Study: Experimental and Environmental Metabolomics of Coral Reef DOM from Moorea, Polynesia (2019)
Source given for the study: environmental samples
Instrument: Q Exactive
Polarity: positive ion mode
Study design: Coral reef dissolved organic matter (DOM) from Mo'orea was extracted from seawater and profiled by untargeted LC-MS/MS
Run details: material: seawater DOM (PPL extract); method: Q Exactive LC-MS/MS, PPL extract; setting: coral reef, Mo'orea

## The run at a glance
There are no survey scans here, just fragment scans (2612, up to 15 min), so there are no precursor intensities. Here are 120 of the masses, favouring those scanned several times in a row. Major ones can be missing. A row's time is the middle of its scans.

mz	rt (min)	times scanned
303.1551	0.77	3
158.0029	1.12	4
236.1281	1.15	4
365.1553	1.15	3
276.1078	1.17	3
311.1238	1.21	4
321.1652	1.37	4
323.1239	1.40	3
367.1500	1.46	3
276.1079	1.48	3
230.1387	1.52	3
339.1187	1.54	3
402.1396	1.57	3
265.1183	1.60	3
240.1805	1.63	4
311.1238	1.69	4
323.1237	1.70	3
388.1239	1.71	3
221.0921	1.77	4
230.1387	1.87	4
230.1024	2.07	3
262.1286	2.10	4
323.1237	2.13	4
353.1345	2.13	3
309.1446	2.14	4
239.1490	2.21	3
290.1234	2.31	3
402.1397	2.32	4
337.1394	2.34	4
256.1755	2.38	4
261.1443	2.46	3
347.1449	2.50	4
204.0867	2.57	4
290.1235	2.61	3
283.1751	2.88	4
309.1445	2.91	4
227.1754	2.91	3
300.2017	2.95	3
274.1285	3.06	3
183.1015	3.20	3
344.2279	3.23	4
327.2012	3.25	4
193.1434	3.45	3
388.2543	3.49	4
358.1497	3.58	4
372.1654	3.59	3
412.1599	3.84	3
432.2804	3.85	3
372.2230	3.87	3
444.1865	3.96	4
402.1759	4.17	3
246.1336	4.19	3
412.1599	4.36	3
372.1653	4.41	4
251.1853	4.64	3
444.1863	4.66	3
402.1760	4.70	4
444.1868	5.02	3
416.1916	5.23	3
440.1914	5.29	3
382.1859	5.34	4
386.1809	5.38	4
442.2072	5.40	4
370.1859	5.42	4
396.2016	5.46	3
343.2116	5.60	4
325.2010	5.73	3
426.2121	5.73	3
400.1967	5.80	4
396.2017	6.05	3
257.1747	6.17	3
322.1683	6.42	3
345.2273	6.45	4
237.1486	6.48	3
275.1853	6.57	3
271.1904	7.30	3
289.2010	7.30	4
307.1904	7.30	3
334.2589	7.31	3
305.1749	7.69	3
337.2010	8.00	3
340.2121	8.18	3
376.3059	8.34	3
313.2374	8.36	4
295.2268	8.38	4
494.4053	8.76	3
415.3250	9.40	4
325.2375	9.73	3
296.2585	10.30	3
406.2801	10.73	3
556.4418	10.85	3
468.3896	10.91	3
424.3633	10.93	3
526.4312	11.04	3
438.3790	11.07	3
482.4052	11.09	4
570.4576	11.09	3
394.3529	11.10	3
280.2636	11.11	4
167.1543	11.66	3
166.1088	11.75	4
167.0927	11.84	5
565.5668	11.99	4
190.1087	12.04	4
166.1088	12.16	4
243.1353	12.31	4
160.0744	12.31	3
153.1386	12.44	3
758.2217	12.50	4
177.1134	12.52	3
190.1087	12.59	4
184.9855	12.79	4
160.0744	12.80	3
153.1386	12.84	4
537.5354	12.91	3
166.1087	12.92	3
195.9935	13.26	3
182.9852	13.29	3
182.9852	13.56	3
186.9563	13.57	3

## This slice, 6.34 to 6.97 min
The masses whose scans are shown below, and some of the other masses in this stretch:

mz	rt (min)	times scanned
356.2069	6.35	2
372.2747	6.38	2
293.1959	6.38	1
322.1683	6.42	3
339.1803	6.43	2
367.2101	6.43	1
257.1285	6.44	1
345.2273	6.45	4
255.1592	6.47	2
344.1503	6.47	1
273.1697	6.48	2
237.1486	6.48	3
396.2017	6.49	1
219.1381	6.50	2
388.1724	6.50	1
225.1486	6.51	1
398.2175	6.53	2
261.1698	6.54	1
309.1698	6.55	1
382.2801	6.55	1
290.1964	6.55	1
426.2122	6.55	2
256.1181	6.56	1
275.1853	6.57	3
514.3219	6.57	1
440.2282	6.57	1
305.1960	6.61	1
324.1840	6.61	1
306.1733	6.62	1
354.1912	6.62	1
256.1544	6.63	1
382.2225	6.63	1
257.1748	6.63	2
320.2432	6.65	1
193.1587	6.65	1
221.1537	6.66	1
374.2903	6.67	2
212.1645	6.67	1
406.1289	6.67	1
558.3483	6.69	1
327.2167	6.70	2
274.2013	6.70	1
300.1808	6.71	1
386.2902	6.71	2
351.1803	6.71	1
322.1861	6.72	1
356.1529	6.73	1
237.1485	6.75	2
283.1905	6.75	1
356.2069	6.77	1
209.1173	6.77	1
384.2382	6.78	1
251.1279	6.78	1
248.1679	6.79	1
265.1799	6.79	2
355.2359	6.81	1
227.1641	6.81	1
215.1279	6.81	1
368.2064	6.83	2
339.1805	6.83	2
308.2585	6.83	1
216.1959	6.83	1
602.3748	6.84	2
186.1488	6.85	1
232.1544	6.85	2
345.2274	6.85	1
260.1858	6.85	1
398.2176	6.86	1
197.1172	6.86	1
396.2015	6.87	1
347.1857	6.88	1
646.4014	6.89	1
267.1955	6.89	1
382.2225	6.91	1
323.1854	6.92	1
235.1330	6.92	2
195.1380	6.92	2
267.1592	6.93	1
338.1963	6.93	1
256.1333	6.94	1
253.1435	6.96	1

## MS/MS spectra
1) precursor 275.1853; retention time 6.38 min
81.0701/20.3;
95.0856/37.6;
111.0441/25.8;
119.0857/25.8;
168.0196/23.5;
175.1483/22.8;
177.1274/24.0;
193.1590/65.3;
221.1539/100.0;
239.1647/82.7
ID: C14H27O5+; most likely C14H26O5 as [M+H]+. No structure assigned. (p = 0.97).
Annotated peaks: 81.0701 C6H9+ loss of C8H18O5 | 95.0856 C7H11+ loss of C7H16O5 | 111.0441 C6H7O2+ | 119.0857 C9H11+ | 175.1483 C13H19+ | 177.1274 C12H17O+ | 193.1590 C13H21O+ | 221.1539 C14H21O2+ loss of 3 H2O | 239.1647 C14H23O3+ loss of 2 H2O

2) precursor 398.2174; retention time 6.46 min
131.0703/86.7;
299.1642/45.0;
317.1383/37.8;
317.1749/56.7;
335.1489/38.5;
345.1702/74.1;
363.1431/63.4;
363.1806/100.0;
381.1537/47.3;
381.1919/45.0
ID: C20H32NO7+; most likely C20H28O7 as [M+NH4]+. No structure assigned. (p = 0.98).
Annotated peaks: 131.0703 C6H11O3+ | 299.1642 C19H23O3+ | 317.1383 C18H21O5+ | 317.1749 C19H25O4+ | 335.1489 C18H23O6+ | 345.1702 C20H25O5+ loss of 2 H2O + NH3 | 363.1806 C20H27O6+ loss of H2O + NH3 | 381.1919 C20H29O7+ loss of NH3

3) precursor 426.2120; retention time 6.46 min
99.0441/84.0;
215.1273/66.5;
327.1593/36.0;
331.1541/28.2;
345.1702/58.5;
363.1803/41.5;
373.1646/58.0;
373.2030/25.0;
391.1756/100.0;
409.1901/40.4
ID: C21H32NO8+; most likely C21H28O8 as [M+NH4]+. No structure assigned. (p = 0.96).
Annotated peaks: 99.0441 C5H7O2+ | 215.1273 C11H19O4+ | 327.1593 C20H23O4+ | 331.1541 C19H23O5+ | 345.1702 C20H25O5+ | 363.1803 C20H27O6+ loss of CH5NO2 | 373.1646 C21H25O6+ loss of 2 H2O + NH3 | 391.1756 C21H27O7+ loss of H2O + NH3

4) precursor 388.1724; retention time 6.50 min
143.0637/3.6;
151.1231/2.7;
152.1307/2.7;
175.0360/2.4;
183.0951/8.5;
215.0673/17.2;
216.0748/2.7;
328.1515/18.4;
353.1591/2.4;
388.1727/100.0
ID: Tentative composition C19H27NNaO6+. Another ion of the same compound would help confirm this. (p = 0.56).
Annotated peaks: 175.0360 C8H8NaO3+ | 215.0673 C11H12NaO3+ loss of C8H15NO3 | 216.0748 C11H13NaO3+• | 328.1515 C17H23NNaO4+ loss of C2H4O2 | 388.1727 C19H27NNaO6+ (precursor)

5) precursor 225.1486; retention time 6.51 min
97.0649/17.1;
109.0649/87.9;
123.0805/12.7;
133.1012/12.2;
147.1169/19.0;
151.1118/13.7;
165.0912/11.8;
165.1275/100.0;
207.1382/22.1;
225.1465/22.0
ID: Ion formula C13H21O3+; adduct and structure open. (p = 1.00).
Annotated peaks: 97.0649 C6H9O+ loss of C7H12O2 | 109.0649 C7H9O+ loss of C6H12O2 | 123.0805 C8H11O+ loss of C5H10O2 | 133.1012 C10H13+ loss of C3H8O3 | 147.1169 C11H15+ loss of C2H6O3 | 151.1118 C10H15O+ loss of C3H6O2 | 165.0912 C10H13O2+ loss of C3H8O | 165.1275 C11H17O+ loss of C2H4O2 | 207.1382 C13H19O2+ loss of H2O | 225.1465 C13H21O3+ (precursor)

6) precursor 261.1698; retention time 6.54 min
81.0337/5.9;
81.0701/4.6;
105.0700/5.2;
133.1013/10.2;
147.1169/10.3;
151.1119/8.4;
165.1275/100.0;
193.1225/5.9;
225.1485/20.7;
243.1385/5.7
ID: C13H25O5+; most likely C13H24O5 as [M+H]+. No structure assigned. (p = 0.95).
Annotated peaks: 81.0337 C5H5O+ | 81.0701 C6H9+ loss of C7H16O5 | 105.0700 C8H9+ | 133.1013 C10H13+ | 147.1169 C11H15+ | 151.1119 C10H15O+ | 165.1275 C11H17O+ | 193.1225 C12H17O2+ | 225.1485 C13H21O3+ loss of 2 H2O

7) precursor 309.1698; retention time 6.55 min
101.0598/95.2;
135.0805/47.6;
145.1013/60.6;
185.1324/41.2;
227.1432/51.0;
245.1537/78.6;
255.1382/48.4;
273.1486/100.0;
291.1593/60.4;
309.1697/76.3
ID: C17H25O5+; most likely C17H24O5 as [M+H]+. No structure assigned. (p = 0.80).
Annotated peaks: 101.0598 C5H9O2+ | 135.0805 C9H11O+ loss of C8H14O4 | 145.1013 C11H13+ loss of C6H12O5 | 185.1324 C14H17+ loss of C3H8O5 | 227.1432 C16H19O+ | 245.1537 C16H21O2+ loss of CH2O2 + H2O | 255.1382 C17H19O2+ loss of 3 H2O | 273.1486 C17H21O3+ loss of 2 H2O | 291.1593 C17H23O4+ loss of H2O | 309.1697 C17H25O5+ (precursor)

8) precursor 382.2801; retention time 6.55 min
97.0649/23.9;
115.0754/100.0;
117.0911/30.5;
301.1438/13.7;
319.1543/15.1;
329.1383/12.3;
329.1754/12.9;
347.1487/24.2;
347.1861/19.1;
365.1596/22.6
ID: C18H40NO7+; most likely C18H36O7 as [M+NH4]+. No structure assigned. (p = 0.97).
Annotated peaks: 97.0649 C6H9O+ | 115.0754 C6H11O2+ | 117.0911 C6H13O2+

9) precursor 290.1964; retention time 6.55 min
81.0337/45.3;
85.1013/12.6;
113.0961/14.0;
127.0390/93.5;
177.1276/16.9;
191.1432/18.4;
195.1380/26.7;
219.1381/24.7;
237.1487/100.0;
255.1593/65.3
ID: C14H28NO5+; most likely C14H24O5 as [M+NH4]+. No structure assigned. (p = 1.00).
Annotated peaks: 81.0337 C5H5O+ | 85.1013 C6H13+ | 113.0961 C7H13O+ loss of C7H15NO4 | 127.0390 C6H7O3+ | 177.1276 C12H17O+ | 191.1432 C13H19O+ | 195.1380 C12H19O2+ | 219.1381 C14H19O2+ | 237.1487 C14H21O3+ loss of 2 H2O + NH3 | 255.1593 C14H23O4+ loss of H2O + NH3

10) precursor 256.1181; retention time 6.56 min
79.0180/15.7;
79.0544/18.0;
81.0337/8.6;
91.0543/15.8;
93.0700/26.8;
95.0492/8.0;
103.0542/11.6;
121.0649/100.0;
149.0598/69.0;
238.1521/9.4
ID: Ion formula C12H18NO5+; adduct and structure open. (p = 0.90).
Annotated peaks: 79.0180 C5H3O+ loss of C7H15NO4 | 79.0544 C6H7+ loss of C6H11NO5 | 81.0337 C5H5O+ loss of C7H13NO4 | 91.0543 C7H7+ loss of C5H11NO5 | 93.0700 C7H9+ loss of C5H9NO5 | 95.0492 C6H7O+ loss of C6H11NO4 | 103.0542 C8H7+ loss of C4H11NO5 | 121.0649 C8H9O+ loss of C4H9NO4 | 149.0598 C9H9O2+ loss of C3H9NO3

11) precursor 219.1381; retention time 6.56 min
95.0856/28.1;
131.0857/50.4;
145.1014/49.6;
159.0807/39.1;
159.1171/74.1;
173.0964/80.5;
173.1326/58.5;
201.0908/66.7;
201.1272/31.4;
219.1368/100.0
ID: Ion formula C14H19O2+; adduct and structure open. (p = 1.00).
Annotated peaks: 95.0856 C7H11+ loss of C7H8O2 | 131.0857 C10H11+ loss of C4H8O2 | 145.1014 C11H13+ loss of C3H6O2 | 159.0807 C11H11O+ loss of C3H8O | 159.1171 C12H15+ loss of C2H4O2 | 173.0964 C12H13O+ loss of C2H6O | 173.1326 C13H17+ loss of CH2O2 | 201.1272 C14H17O+ loss of H2O | 219.1368 C14H19O2+ (precursor)

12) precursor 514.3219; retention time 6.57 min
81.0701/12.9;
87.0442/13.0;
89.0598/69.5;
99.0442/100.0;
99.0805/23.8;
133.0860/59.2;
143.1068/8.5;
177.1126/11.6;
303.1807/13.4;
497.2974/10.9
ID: C23H48NO11+; most likely C23H44O11 as [M+NH4]+. No structure assigned. (p = 0.96).
Annotated peaks: 81.0701 C6H9+ | 87.0442 C4H7O2+ | 89.0598 C4H9O2+ | 99.0442 C5H7O2+ | 99.0805 C6H11O+ | 133.0860 C6H13O3+ | 143.1068 C8H15O2+ | 177.1126 C8H17O4+

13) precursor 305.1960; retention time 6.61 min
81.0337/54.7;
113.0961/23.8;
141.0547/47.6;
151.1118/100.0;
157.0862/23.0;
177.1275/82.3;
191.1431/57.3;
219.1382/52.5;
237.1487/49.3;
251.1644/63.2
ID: C15H29O6+; most likely C15H28O6 as [M+H]+. No structure assigned. (p = 0.94).
Annotated peaks: 81.0337 C5H5O+ | 113.0961 C7H13O+ loss of C8H16O5 | 141.0547 C7H9O3+ | 151.1118 C10H15O+ | 157.0862 C8H13O3+ loss of C7H16O3 | 177.1275 C12H17O+ | 191.1431 C13H19O+ | 219.1382 C14H19O2+ | 237.1487 C14H21O3+ | 251.1644 C15H23O3+ loss of 3 H2O

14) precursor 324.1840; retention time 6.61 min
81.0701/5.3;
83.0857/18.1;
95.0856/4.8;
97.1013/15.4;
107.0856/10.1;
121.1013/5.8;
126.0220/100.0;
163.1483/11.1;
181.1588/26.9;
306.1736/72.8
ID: C14H30NO5S+; most likely C14H29NO5S as [M+H]+. No structure assigned. (p = 0.98). Class: Fatty Acyls.
Annotated peaks: 81.0701 C6H9+ | 83.0857 C6H11+ | 95.0856 C7H11+ | 97.1013 C7H13+ | 107.0856 C8H11+ | 121.1013 C9H13+ | 126.0220 C2H8NO3S+ loss of C12H22O2 | 163.1483 C12H19+ | 181.1588 C12H21O+ | 306.1736 C14H28NO4S+ loss of H2O

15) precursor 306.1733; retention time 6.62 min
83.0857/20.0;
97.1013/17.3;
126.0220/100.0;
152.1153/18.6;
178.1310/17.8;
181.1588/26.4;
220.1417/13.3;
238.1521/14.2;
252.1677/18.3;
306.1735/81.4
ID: Comes out with scan 14, and together they fit one molecule, C14H29NO5S, as [M+H]+ there and [M+H-H2O]+ here. The ion is then C14H28NO4S+.
Annotated peaks: 83.0857 C6H11+ | 97.1013 C7H13+ | 126.0220 C2H8NO3S+ loss of C12H20O | 181.1588 C12H21O+ loss of C2H7NO3S | 306.1735 C14H28NO4S+ (precursor)

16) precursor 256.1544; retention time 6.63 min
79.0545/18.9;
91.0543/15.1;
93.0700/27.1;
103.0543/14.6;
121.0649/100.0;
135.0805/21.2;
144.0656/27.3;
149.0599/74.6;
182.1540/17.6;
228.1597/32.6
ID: Ion formula C13H22NO4+; adduct and structure open. (p = 0.93).
Annotated peaks: 79.0545 C6H7+ loss of C7H15NO4 | 91.0543 C7H7+ loss of C6H15NO4 | 93.0700 C7H9+ loss of C6H13NO4 | 103.0543 C8H7+ | 121.0649 C8H9O+ loss of C5H13NO3 | 135.0805 C9H11O+ loss of C4H11NO3 | 144.0656 C6H10NO3+ loss of C7H12O | 182.1540 C11H20NO+ loss of C2H2O3 | 228.1597 C12H22NO3+ loss of CO

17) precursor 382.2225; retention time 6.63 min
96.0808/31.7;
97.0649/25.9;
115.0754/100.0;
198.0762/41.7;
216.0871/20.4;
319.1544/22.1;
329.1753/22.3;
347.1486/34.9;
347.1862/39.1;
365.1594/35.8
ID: Ion formula C20H32NO6+; adduct and structure open. (p = 1.00).
Annotated peaks: 97.0649 C6H9O+ | 115.0754 C6H11O2+ | 198.0762 C9H12NO4+ loss of C11H20O2 | 216.0871 C9H14NO5+ loss of C11H18O | 319.1544 C18H23O5+ | 329.1753 C20H25O4+ loss of 2 H2O + NH3 | 347.1862 C20H27O5+ loss of H2O + NH3

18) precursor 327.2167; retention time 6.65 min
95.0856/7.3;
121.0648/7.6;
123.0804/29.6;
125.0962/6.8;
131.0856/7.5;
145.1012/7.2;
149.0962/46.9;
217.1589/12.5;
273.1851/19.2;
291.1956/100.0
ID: C18H31O5+; most likely C18H30O5 as [M+H]+. No structure assigned. (p = 0.87).
Annotated peaks: 95.0856 C7H11+ | 121.0648 C8H9O+ | 123.0804 C8H11O+ | 125.0962 C8H13O+ | 131.0856 C10H11+ | 145.1012 C11H13+ | 149.0962 C10H13O+ loss of C8H18O4 | 217.1589 C15H21O+ | 273.1851 C18H25O2+ loss of 3 H2O | 291.1956 C18H27O3+ loss of 2 H2O

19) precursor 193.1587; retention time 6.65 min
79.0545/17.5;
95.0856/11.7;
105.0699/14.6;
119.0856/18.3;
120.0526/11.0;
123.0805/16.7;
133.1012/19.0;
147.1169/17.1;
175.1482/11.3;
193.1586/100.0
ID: Ion formula C13H21O+; adduct and structure open. (p = 1.00).
Annotated peaks: 79.0545 C6H7+ loss of C7H14O | 95.0856 C7H11+ loss of C6H10O | 105.0699 C8H9+ loss of C5H12O | 119.0856 C9H11+ loss of C4H10O | 123.0805 C8H11O+ loss of C5H10 | 133.1012 C10H13+ loss of C3H8O | 147.1169 C11H15+ loss of C2H6O | 175.1482 C13H19+ loss of H2O | 193.1586 C13H21O+ (precursor)

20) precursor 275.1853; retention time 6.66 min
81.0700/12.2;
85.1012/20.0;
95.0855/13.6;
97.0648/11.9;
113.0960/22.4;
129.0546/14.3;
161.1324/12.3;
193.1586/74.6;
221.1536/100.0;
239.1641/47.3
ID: C14H27O5+; most likely C14H26O5 as [M+H]+. No structure assigned. (p = 0.99).
Annotated peaks: 81.0700 C6H9+ loss of C8H18O5 | 85.1012 C6H13+ loss of C8H14O5 | 95.0855 C7H11+ loss of C7H16O5 | 97.0648 C6H9O+ loss of C8H18O4 | 113.0960 C7H13O+ loss of C7H14O4 | 129.0546 C6H9O3+ loss of C8H18O2 | 161.1324 C12H17+ | 193.1586 C13H21O+ | 221.1536 C14H21O2+ loss of 3 H2O | 239.1641 C14H23O3+ loss of 2 H2O

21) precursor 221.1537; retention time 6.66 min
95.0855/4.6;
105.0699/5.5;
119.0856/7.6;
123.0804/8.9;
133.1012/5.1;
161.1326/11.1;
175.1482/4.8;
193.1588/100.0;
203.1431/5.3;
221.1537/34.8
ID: Ion formula C14H21O2+; adduct and structure open. (p = 1.00).
Annotated peaks: 95.0855 C7H11+ loss of C7H10O2 | 105.0699 C8H9+ loss of C6H12O2 | 119.0856 C9H11+ loss of C5H10O2 | 123.0804 C8H11O+ loss of C6H10O | 133.1012 C10H13+ loss of C4H8O2 | 161.1326 C12H17+ loss of C2H4O2 | 175.1482 C13H19+ loss of CH2O2 | 193.1588 C13H21O+ loss of CO | 203.1431 C14H19O+ loss of H2O | 221.1537 C14H21O2+ (precursor)

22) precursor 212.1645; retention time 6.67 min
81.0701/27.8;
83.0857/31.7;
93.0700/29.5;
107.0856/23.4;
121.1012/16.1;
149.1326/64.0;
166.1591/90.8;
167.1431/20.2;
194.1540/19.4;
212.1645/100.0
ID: Ion formula C12H22NO2+; adduct and structure open. (p = 1.00).
Annotated peaks: 81.0701 C6H9+ loss of C6H13NO2 | 83.0857 C6H11+ loss of C6H11NO2 | 93.0700 C7H9+ loss of C5H13NO2 | 107.0856 C8H11+ loss of C4H11NO2 | 121.1012 C9H13+ loss of C3H9NO2 | 149.1326 C11H17+ loss of CH5NO2 | 166.1591 C11H20N+ loss of CH2O2 | 167.1431 C11H19O+ loss of CH3NO | 194.1540 C12H20NO+ loss of H2O | 212.1645 C12H22NO2+ (precursor)

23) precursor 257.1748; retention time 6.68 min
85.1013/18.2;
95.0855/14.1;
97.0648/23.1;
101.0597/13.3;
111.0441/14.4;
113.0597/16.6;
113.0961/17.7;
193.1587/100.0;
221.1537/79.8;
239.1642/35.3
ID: This mass peaks at the same time as that of scan 1, and the two masses fit one molecule, C14H26O5, as [M+H]+ there and [M+H-H2O]+ here. The ion is then C14H25O4+.
Annotated peaks: 85.1013 C6H13+ loss of C8H12O4 | 95.0855 C7H11+ loss of C7H14O4 | 97.0648 C6H9O+ loss of C8H16O3 | 101.0597 C5H9O2+ loss of C9H16O2 | 111.0441 C6H7O2+ loss of C8H18O2 | 113.0597 C6H9O2+ loss of C8H16O2 | 113.0961 C7H13O+ loss of C7H12O3 | 193.1587 C13H21O+ loss of CH2O2 + H2O | 221.1537 C14H21O2+ loss of 2 H2O | 239.1642 C14H23O3+ loss of H2O

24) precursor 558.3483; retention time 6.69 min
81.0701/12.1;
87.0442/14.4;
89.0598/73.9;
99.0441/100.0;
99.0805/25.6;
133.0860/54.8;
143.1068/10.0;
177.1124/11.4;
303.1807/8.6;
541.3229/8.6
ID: C25H52NO12+; most likely C25H48O12 as [M+NH4]+. No structure assigned. (p = 0.99).
Annotated peaks: 81.0701 C6H9+ | 87.0442 C4H7O2+ | 89.0598 C4H9O2+ | 99.0441 C5H7O2+ | 99.0805 C6H11O+ | 133.0860 C6H13O3+ | 143.1068 C8H15O2+ | 177.1124 C8H17O4+ | 303.1807 C15H27O6+ | 541.3229 C25H49O12+ loss of NH3

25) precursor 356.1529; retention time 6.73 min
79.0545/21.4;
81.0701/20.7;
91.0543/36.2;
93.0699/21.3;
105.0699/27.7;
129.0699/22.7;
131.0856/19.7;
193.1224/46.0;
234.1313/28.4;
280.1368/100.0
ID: Tentative formulas, best first: C17H26NO5S+, score 0.52. If right, neutral C17H25NO5S, [M+H]+. Under C17H26NO5S+: fragment formulas: 280.1368 C15H22NO2S+, 234.1313 C14H20NS+, 193.1224 C12H17O2+, 131.0856 C10H11+, 129.0699 C10H9+, 105.0699 C8H9+, 93.0699 C7H9+, 91.0543 C7H7+, 81.0701 C6H9+, 79.0545 C6H7+. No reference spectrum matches.

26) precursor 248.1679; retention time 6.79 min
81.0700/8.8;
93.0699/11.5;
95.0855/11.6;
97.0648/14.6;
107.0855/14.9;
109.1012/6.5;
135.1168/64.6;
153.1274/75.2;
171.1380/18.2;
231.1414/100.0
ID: Ion formula C12H26NO2S+; adduct and structure open. (p = 0.98).
Annotated peaks: 81.0700 C6H9+ | 93.0699 C7H9+ | 95.0855 C7H11+ | 97.0648 C6H9O+ | 107.0855 C8H11+ | 109.1012 C8H13+ | 135.1168 C10H15+ | 153.1274 C10H17O+ | 171.1380 C10H19O2+ loss of C2H7NS | 231.1414 C12H23O2S+ loss of NH3

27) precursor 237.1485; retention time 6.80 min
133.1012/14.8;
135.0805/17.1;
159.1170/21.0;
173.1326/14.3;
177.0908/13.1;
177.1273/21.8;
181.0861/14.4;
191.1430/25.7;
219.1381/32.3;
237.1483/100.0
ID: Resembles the [M+H-2H2O]+ spectrum of Dihydroartemisinin (CC1CCC2C(C)C(O)OC3OC4(C)CCC1C32OO4, m/z 249.1485); the precursor differs by -C. Ion formula C14H21O3+. The formula is firmer than the structure.
Annotated peaks: 133.1012 C10H13+ loss of C4H8O3 | 135.0805 C9H11O+ loss of C5H10O2 | 159.1170 C12H15+ loss of C2H6O3 | 173.1326 C13H17+ loss of CH2O2 + H2O | 177.1273 C12H17O+ loss of C2H4O2 | 191.1430 C13H19O+ loss of CH2O2 | 219.1381 C14H19O2+ loss of H2O | 237.1483 C14H21O3+ (precursor)

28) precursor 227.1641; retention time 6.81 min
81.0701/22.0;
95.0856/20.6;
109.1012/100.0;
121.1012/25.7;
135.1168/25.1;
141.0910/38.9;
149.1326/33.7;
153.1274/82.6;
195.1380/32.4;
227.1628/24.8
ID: C13H23O3+; most likely C13H22O3 as [M+H]+. No structure assigned. (p = 0.90).
Annotated peaks: 81.0701 C6H9+ loss of C7H14O3 | 95.0856 C7H11+ loss of C6H12O3 | 109.1012 C8H13+ loss of C5H10O3 | 121.1012 C9H13+ loss of C4H10O3 | 135.1168 C10H15+ loss of C3H8O3 | 141.0910 C8H13O2+ loss of C5H10O | 149.1326 C11H17+ loss of C2H6O3 | 153.1274 C10H17O+ loss of C3H6O2 | 195.1380 C12H19O2+ loss of CH4O | 227.1628 C13H23O3+ (precursor)

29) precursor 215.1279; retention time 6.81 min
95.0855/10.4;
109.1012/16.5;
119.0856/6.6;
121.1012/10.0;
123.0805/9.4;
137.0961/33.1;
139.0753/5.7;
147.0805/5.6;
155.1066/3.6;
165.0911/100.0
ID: C11H19O4+; most likely C11H18O4 as [M+H]+. No structure assigned. (p = 0.92).
Annotated peaks: 95.0855 C7H11+ loss of C4H8O4 | 109.1012 C8H13+ loss of C3H6O4 | 119.0856 C9H11+ | 121.1012 C9H13+ loss of C2H6O4 | 123.0805 C8H11O+ loss of C3H8O3 | 137.0961 C9H13O+ loss of C2H6O3 | 139.0753 C8H11O2+ loss of C3H8O2 | 147.0805 C10H11O+ | 165.0911 C10H13O2+

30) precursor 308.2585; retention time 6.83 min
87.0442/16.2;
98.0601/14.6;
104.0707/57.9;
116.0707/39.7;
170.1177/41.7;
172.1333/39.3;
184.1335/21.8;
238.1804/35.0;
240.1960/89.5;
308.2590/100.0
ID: Ion formula C19H34NO2+; adduct and structure open. (p = 1.00).
Annotated peaks: 87.0442 C4H7O2+ | 98.0601 C5H8NO+ | 104.0707 C4H10NO2+ | 116.0707 C5H10NO2+ loss of C14H24 | 170.1177 C9H16NO2+ loss of C10H18 | 172.1333 C9H18NO2+ loss of C10H16 | 184.1335 C10H18NO2+ loss of C9H16 | 238.1804 C14H24NO2+ loss of C5H10 | 240.1960 C14H26NO2+ loss of C5H8 | 308.2590 C19H34NO2+ (precursor)

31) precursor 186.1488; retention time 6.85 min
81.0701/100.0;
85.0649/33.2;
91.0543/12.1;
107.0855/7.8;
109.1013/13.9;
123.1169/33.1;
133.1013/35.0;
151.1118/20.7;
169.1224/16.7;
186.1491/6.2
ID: Ion formula C10H20NO2+; adduct and structure open. (p = 1.00).
Annotated peaks: 81.0701 C6H9+ loss of C4H11NO2 | 85.0649 C5H9O+ loss of C5H11NO | 91.0543 C7H7+ | 107.0855 C8H11+ | 109.1013 C8H13+ loss of C2H7NO2 | 123.1169 C9H15+ loss of CH5NO2 | 133.1013 C10H13+ loss of 2 H2O + NH3 | 151.1118 C10H15O+ loss of H2O + NH3 | 169.1224 C10H17O2+ loss of NH3 | 186.1491 C10H20NO2+ (precursor)

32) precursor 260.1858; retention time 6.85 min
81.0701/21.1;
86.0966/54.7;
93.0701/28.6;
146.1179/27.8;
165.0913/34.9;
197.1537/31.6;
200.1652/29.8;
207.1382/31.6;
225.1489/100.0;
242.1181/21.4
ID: Ion formula C13H26NO4+; adduct and structure open. (p = 0.99).
Annotated peaks: 81.0701 C6H9+ loss of C7H17NO4 | 93.0701 C7H9+ | 165.0913 C10H13O2+ | 197.1537 C12H21O2+ loss of CH5NO2 | 200.1652 C11H22NO2+ loss of C2H4O2 | 207.1382 C13H19O2+ loss of 2 H2O + NH3 | 225.1489 C13H21O3+ loss of H2O + NH3

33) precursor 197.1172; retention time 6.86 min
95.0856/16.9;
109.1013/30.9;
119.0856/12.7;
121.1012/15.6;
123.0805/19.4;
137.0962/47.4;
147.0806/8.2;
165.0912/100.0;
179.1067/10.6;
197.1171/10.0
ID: Appears at about the same time as scan 29, and together they fit one molecule, C11H18O4, as [M+H]+ there and [M+H-H2O]+ here. That would make the ion C11H17O3+.
Annotated peaks: 95.0856 C7H11+ loss of C4H6O3 | 109.1013 C8H13+ loss of C3H4O3 | 119.0856 C9H11+ loss of C2H6O3 | 121.1012 C9H13+ loss of C2H4O3 | 123.0805 C8H11O+ loss of C3H6O2 | 137.0962 C9H13O+ loss of C2H4O2 | 147.0806 C10H11O+ | 165.0912 C10H13O2+ loss of CH4O | 179.1067 C11H15O2+ loss of H2O | 197.1171 C11H17O3+ (precursor)

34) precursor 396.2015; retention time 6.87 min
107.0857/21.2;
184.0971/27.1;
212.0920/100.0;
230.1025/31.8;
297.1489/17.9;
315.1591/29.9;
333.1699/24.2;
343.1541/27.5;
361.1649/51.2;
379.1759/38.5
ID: Ion formula C20H30NO7+; adduct and structure open. (p = 1.00).
Annotated peaks: 107.0857 C8H11+ | 184.0971 C9H14NO3+ | 212.0920 C10H14NO4+ loss of C10H16O3 | 230.1025 C10H16NO5+ loss of C10H14O2 | 297.1489 C19H21O3+ | 315.1591 C19H23O4+ | 333.1699 C19H25O5+ loss of CH5NO2 | 343.1541 C20H23O5+ loss of 2 H2O + NH3 | 361.1649 C20H25O6+ loss of H2O + NH3 | 379.1759 C20H27O7+ loss of NH3

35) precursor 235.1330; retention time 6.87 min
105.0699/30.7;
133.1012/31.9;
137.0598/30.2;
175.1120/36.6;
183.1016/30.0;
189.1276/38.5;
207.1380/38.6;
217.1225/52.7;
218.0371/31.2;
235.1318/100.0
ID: Ion formula C14H19O3+; adduct and structure open. (p = 1.00).
Annotated peaks: 105.0699 C8H9+ loss of C6H10O3 | 133.1012 C10H13+ loss of C4H6O3 | 137.0598 C8H9O2+ loss of C6H10O | 175.1120 C12H15O+ loss of C2H4O2 | 183.1016 C10H15O3+ loss of C4H4 | 189.1276 C13H17O+ loss of CH2O2 | 207.1380 C13H19O2+ loss of CO | 217.1225 C14H17O2+ loss of H2O | 235.1318 C14H19O3+ (precursor)

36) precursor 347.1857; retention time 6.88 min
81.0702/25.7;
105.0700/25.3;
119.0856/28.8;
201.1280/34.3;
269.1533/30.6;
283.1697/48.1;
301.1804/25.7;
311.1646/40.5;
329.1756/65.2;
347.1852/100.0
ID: Ion formula C20H27O5+; adduct and structure open. (p = 1.00).
Annotated peaks: 81.0702 C6H9+ | 105.0700 C8H9+ | 119.0856 C9H11+ | 201.1280 C14H17O+ loss of C6H10O4 | 269.1533 C18H21O2+ loss of C2H6O3 | 283.1697 C19H23O2+ loss of CH2O2 + H2O | 301.1804 C19H25O3+ loss of CH2O2 | 311.1646 C20H23O3+ loss of 2 H2O | 329.1756 C20H25O4+ loss of H2O | 347.1852 C20H27O5+ (precursor)

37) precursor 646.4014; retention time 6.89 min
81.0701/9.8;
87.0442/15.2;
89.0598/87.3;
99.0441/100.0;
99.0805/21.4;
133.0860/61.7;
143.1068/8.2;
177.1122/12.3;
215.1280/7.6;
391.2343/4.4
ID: C29H60NO14+; most likely C29H56O14 as [M+NH4]+. No structure assigned. (p = 0.98).
Annotated peaks: 81.0701 C6H9+ | 87.0442 C4H7O2+ | 89.0598 C4H9O2+ | 99.0441 C5H7O2+ | 99.0805 C6H11O+ | 133.0860 C6H13O3+ | 143.1068 C8H15O2+ | 177.1122 C8H17O4+ | 215.1280 C11H19O4+
Ranked candidates for C29H56O14 [M+NH4]+: C#CCOCCOCCOCCOCCOCCOCCOCCOCCOCCOCCOCCOCCOCCO: 0.21 | something else: 0.79

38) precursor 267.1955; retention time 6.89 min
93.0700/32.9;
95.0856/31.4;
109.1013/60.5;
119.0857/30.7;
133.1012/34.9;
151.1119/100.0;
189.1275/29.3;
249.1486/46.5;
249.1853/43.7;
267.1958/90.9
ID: Ion formula C16H27O3+; adduct and structure open. (p = 1.00).
Annotated peaks: 93.0700 C7H9+ loss of C9H18O3 | 95.0856 C7H11+ loss of C9H16O3 | 109.1013 C8H13+ loss of C8H14O3 | 119.0857 C9H11+ loss of C7H16O3 | 133.1012 C10H13+ loss of C6H14O3 | 151.1119 C10H15O+ loss of C6H12O2 | 189.1275 C13H17O+ | 249.1853 C16H25O2+ loss of H2O | 267.1958 C16H27O3+ (precursor)

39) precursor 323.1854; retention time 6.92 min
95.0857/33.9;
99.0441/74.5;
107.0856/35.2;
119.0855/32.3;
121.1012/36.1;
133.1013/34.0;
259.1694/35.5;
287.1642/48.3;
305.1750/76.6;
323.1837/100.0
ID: Ion formula C18H27O5+; adduct and structure open. (p = 0.97).
Annotated peaks: 95.0857 C7H11+ | 99.0441 C5H7O2+ | 107.0856 C8H11+ | 119.0855 C9H11+ | 121.1012 C9H13+ | 133.1013 C10H13+ loss of C8H14O5 | 259.1694 C17H23O2+ loss of CH2O2 + H2O | 287.1642 C18H23O3+ loss of 2 H2O | 305.1750 C18H25O4+ loss of H2O | 323.1837 C18H27O5+ (precursor)
Ranked candidates for C18H26O5 [M+H]+: C=CCCC1C(=O)OC2OC3(C)CCC4C(C)CCC1C24OO3: 0.07 | CC(=CC(=O)O)C=C(C)CC(C)C=CCCC1OC(=O)C1CO: 0.05 | something else: 0.88

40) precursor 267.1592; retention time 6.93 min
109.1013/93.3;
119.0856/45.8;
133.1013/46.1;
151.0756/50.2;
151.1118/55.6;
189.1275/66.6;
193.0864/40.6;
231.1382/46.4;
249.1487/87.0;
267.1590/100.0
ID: Ion formula C15H23O4+; adduct and structure open. (p = 1.00).
Annotated peaks: 109.1013 C8H13+ loss of C7H10O4 | 119.0856 C9H11+ loss of C6H12O4 | 133.1013 C10H13+ loss of C5H10O4 | 151.0756 C9H11O2+ loss of C6H12O2 | 151.1118 C10H15O+ loss of C5H8O3 | 189.1275 C13H17O+ loss of C2H6O3 | 193.0864 C11H13O3+ loss of C4H10O | 231.1382 C15H19O2+ loss of 2 H2O | 249.1487 C15H21O3+ loss of H2O | 267.1590 C15H23O4+ (precursor)

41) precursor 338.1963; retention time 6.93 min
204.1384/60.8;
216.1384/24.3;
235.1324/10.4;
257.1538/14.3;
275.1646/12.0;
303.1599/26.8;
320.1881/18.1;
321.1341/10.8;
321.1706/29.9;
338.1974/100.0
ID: Ion formula C18H28NO5+; adduct and structure open. (p = 1.00).
Annotated peaks: 204.1384 C13H18NO+ loss of C5H10O4 | 216.1384 C14H18NO+ loss of C4H10O4 | 235.1324 C14H19O3+ loss of C4H9NO2 | 257.1538 C17H21O2+ | 275.1646 C17H23O3+ loss of CH5NO2 | 303.1599 C18H23O4+ loss of H2O + NH3 | 321.1706 C18H25O5+ loss of NH3 | 338.1974 C18H28NO5+ (precursor)

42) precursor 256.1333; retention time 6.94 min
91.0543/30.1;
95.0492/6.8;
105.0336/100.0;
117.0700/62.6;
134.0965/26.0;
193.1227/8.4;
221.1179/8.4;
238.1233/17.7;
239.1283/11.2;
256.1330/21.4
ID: Tentative: N-Benzoyl-L-phenylalaninol (C16H17NO2, [M+H]+), O=C(NC(CO)Cc1ccccc1)c1ccccc1, or a close isomer.
Annotated peaks: 91.0543 C7H7+ loss of C9H11NO2 | 95.0492 C6H7O+ loss of C10H11NO | 105.0336 C7H5O+ loss of C9H13NO | 117.0700 C9H9+ loss of C7H9NO2 | 134.0965 C9H12N+ loss of C7H6O2 | 238.1233 C16H16NO+ loss of H2O | 256.1330 C16H18NO2+ (precursor)

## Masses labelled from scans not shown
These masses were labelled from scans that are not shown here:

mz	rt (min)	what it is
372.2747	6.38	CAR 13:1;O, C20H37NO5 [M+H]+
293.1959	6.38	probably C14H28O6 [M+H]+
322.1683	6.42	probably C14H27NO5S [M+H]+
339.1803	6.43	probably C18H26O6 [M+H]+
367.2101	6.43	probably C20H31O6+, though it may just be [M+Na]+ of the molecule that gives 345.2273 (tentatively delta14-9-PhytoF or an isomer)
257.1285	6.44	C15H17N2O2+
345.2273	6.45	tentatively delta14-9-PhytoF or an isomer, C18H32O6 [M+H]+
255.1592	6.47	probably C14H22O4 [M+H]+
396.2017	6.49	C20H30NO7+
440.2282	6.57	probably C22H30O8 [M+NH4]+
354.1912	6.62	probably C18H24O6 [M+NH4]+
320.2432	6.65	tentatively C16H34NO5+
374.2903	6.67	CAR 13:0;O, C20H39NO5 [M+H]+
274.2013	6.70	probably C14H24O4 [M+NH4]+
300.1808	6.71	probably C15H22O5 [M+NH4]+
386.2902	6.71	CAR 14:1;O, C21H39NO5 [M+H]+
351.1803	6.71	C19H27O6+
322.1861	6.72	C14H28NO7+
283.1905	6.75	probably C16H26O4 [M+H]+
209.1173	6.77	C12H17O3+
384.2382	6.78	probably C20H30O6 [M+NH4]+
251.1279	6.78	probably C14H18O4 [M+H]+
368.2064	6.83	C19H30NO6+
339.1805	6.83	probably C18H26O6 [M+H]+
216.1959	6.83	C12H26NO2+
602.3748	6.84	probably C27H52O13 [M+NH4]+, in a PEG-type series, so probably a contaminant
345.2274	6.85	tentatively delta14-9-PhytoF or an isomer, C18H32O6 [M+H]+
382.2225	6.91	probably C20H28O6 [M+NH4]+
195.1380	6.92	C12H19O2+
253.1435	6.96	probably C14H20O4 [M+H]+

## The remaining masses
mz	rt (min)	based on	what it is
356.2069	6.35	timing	probably [M+NH4]+ of the molecule that gives 339.1803 (C18H26O6)
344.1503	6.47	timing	probably [M+Na]+ of the molecule that gives 322.1683 (C14H27NO5S)
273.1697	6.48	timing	probably [M+H]+ of the molecule that gives 290.1964 (C14H24O5)
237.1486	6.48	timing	probably [M+H-2H2O]+ of the molecule that gives 290.1964 (C14H24O5)
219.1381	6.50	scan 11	C14H19O2+
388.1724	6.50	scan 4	tentatively C19H27NNaO6+
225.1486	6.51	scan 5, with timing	probably [M+H-2H2O]+ of the molecule that gives 261.1698 (C13H24O5)
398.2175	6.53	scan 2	probably C20H28O7 [M+NH4]+
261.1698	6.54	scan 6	probably C13H24O5 [M+H]+
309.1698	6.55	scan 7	probably C17H24O5 [M+H]+
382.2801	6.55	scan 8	probably C18H36O7 [M+NH4]+
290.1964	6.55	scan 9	probably C14H24O5 [M+NH4]+
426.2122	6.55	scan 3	probably C21H28O8 [M+NH4]+
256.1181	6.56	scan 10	C12H18NO5+
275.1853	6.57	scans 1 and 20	probably C14H26O5 [M+H]+
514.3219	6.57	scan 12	probably C23H44O11 [M+NH4]+, in a PEG-type series, so probably a contaminant
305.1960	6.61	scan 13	probably C15H28O6 [M+H]+
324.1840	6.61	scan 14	probably C14H29NO5S [M+H]+
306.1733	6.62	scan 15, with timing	probably [M+H-H2O]+ of the molecule that gives 324.1840 (C14H29NO5S)
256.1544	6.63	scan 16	C13H22NO4+
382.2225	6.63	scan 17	C20H32NO6+
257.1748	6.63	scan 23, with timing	probably [M+H-H2O]+ of the molecule that gives 275.1853 (C14H26O5)
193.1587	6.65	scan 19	C13H21O+
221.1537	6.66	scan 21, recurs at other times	C14H21O2+ (perhaps background, or a peak's tail)
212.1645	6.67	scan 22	C12H22NO2+
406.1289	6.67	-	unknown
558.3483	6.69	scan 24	probably C25H48O12 [M+NH4]+, in a PEG-type series, so probably a contaminant
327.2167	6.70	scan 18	probably C18H30O5 [M+H]+
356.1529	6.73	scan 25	unknown
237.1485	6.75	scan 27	C14H21O3+
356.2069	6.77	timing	probably [M+NH4]+ of the molecule that gives 339.1805 (C18H26O6)
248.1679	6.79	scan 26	C12H26NO2S+
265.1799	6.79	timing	probably [M+H-H2O]+ of the molecule that gives 283.1905 (C16H26O4)
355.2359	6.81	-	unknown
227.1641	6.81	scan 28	probably C13H22O3 [M+H]+
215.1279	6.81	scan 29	probably C11H18O4 [M+H]+
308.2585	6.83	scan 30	C19H34NO2+
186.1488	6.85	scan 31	C10H20NO2+
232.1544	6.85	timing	probably [M+NH4]+ of the molecule that gives 215.1279 (C11H18O4)
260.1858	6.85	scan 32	C13H26NO4+
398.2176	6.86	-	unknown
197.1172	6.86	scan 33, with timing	probably [M+H-H2O]+ of the molecule that gives 215.1279 (C11H18O4)
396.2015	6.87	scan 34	C20H30NO7+
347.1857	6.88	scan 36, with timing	probably [M+H-H2O]+ of the molecule that gives 382.2225 (C20H28O6)
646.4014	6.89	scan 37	probably C29H56O14 [M+NH4]+, in a PEG-type series, so probably a contaminant
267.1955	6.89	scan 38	C16H27O3+
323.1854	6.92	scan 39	C18H27O5+
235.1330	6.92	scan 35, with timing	probably [M+H-H2O]+ of the molecule that gives 253.1435 (C14H20O4)
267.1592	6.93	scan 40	C15H23O4+
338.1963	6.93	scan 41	C18H28NO5+
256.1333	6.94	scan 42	tentatively N-Benzoyl-L-phenylalaninol or an isomer, C16H17NO2 [M+H]+

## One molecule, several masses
- At 6.42 min, 2 masses probably come from one molecule, C14H27NO5S: 322.1683 [M+H]+ and 344.1503 [M+Na]+.
- At 6.43 min, 2 masses probably come from one molecule, C18H26O6: 339.1803 [M+H]+ and 356.2069 [M+NH4]+.
- At 6.54 min, 2 masses probably come from one molecule, C13H24O5: 261.1698 [M+H]+ and 225.1486 [M+H-2H2O]+.
- At 6.55 min, 3 masses probably come from one molecule, C14H24O5: 290.1964 [M+NH4]+, 273.1697 [M+H]+ and 237.1486 [M+H-2H2O]+.
- At 6.57 min, 2 masses probably come from one molecule, C14H26O5: 275.1853 [M+H]+ and 257.1748 [M+H-H2O]+.
- At 6.61 min, 2 masses probably come from one molecule, C14H29NO5S: 324.1840 [M+H]+ and 306.1733 [M+H-H2O]+.
- At 6.75 min, 2 masses probably come from one molecule, C16H26O4: 283.1905 [M+H]+ and 265.1799 [M+H-H2O]+.
- At 6.81 min, 3 masses probably come from one molecule, C11H18O4: 215.1279 [M+H]+, 232.1544 [M+NH4]+ and 197.1172 [M+H-H2O]+.
- At 6.83 min, 2 masses probably come from one molecule, C18H26O6: 339.1805 [M+H]+ and 356.2069 [M+NH4]+.
- At 6.91 min, 2 masses probably come from one molecule, C20H28O6: 382.2225 [M+NH4]+ and 347.1857 [M+H-H2O]+.
- At 6.96 min, 2 masses probably come from one molecule, C14H20O4: 253.1435 [M+H]+ and 235.1330 [M+H-H2O]+.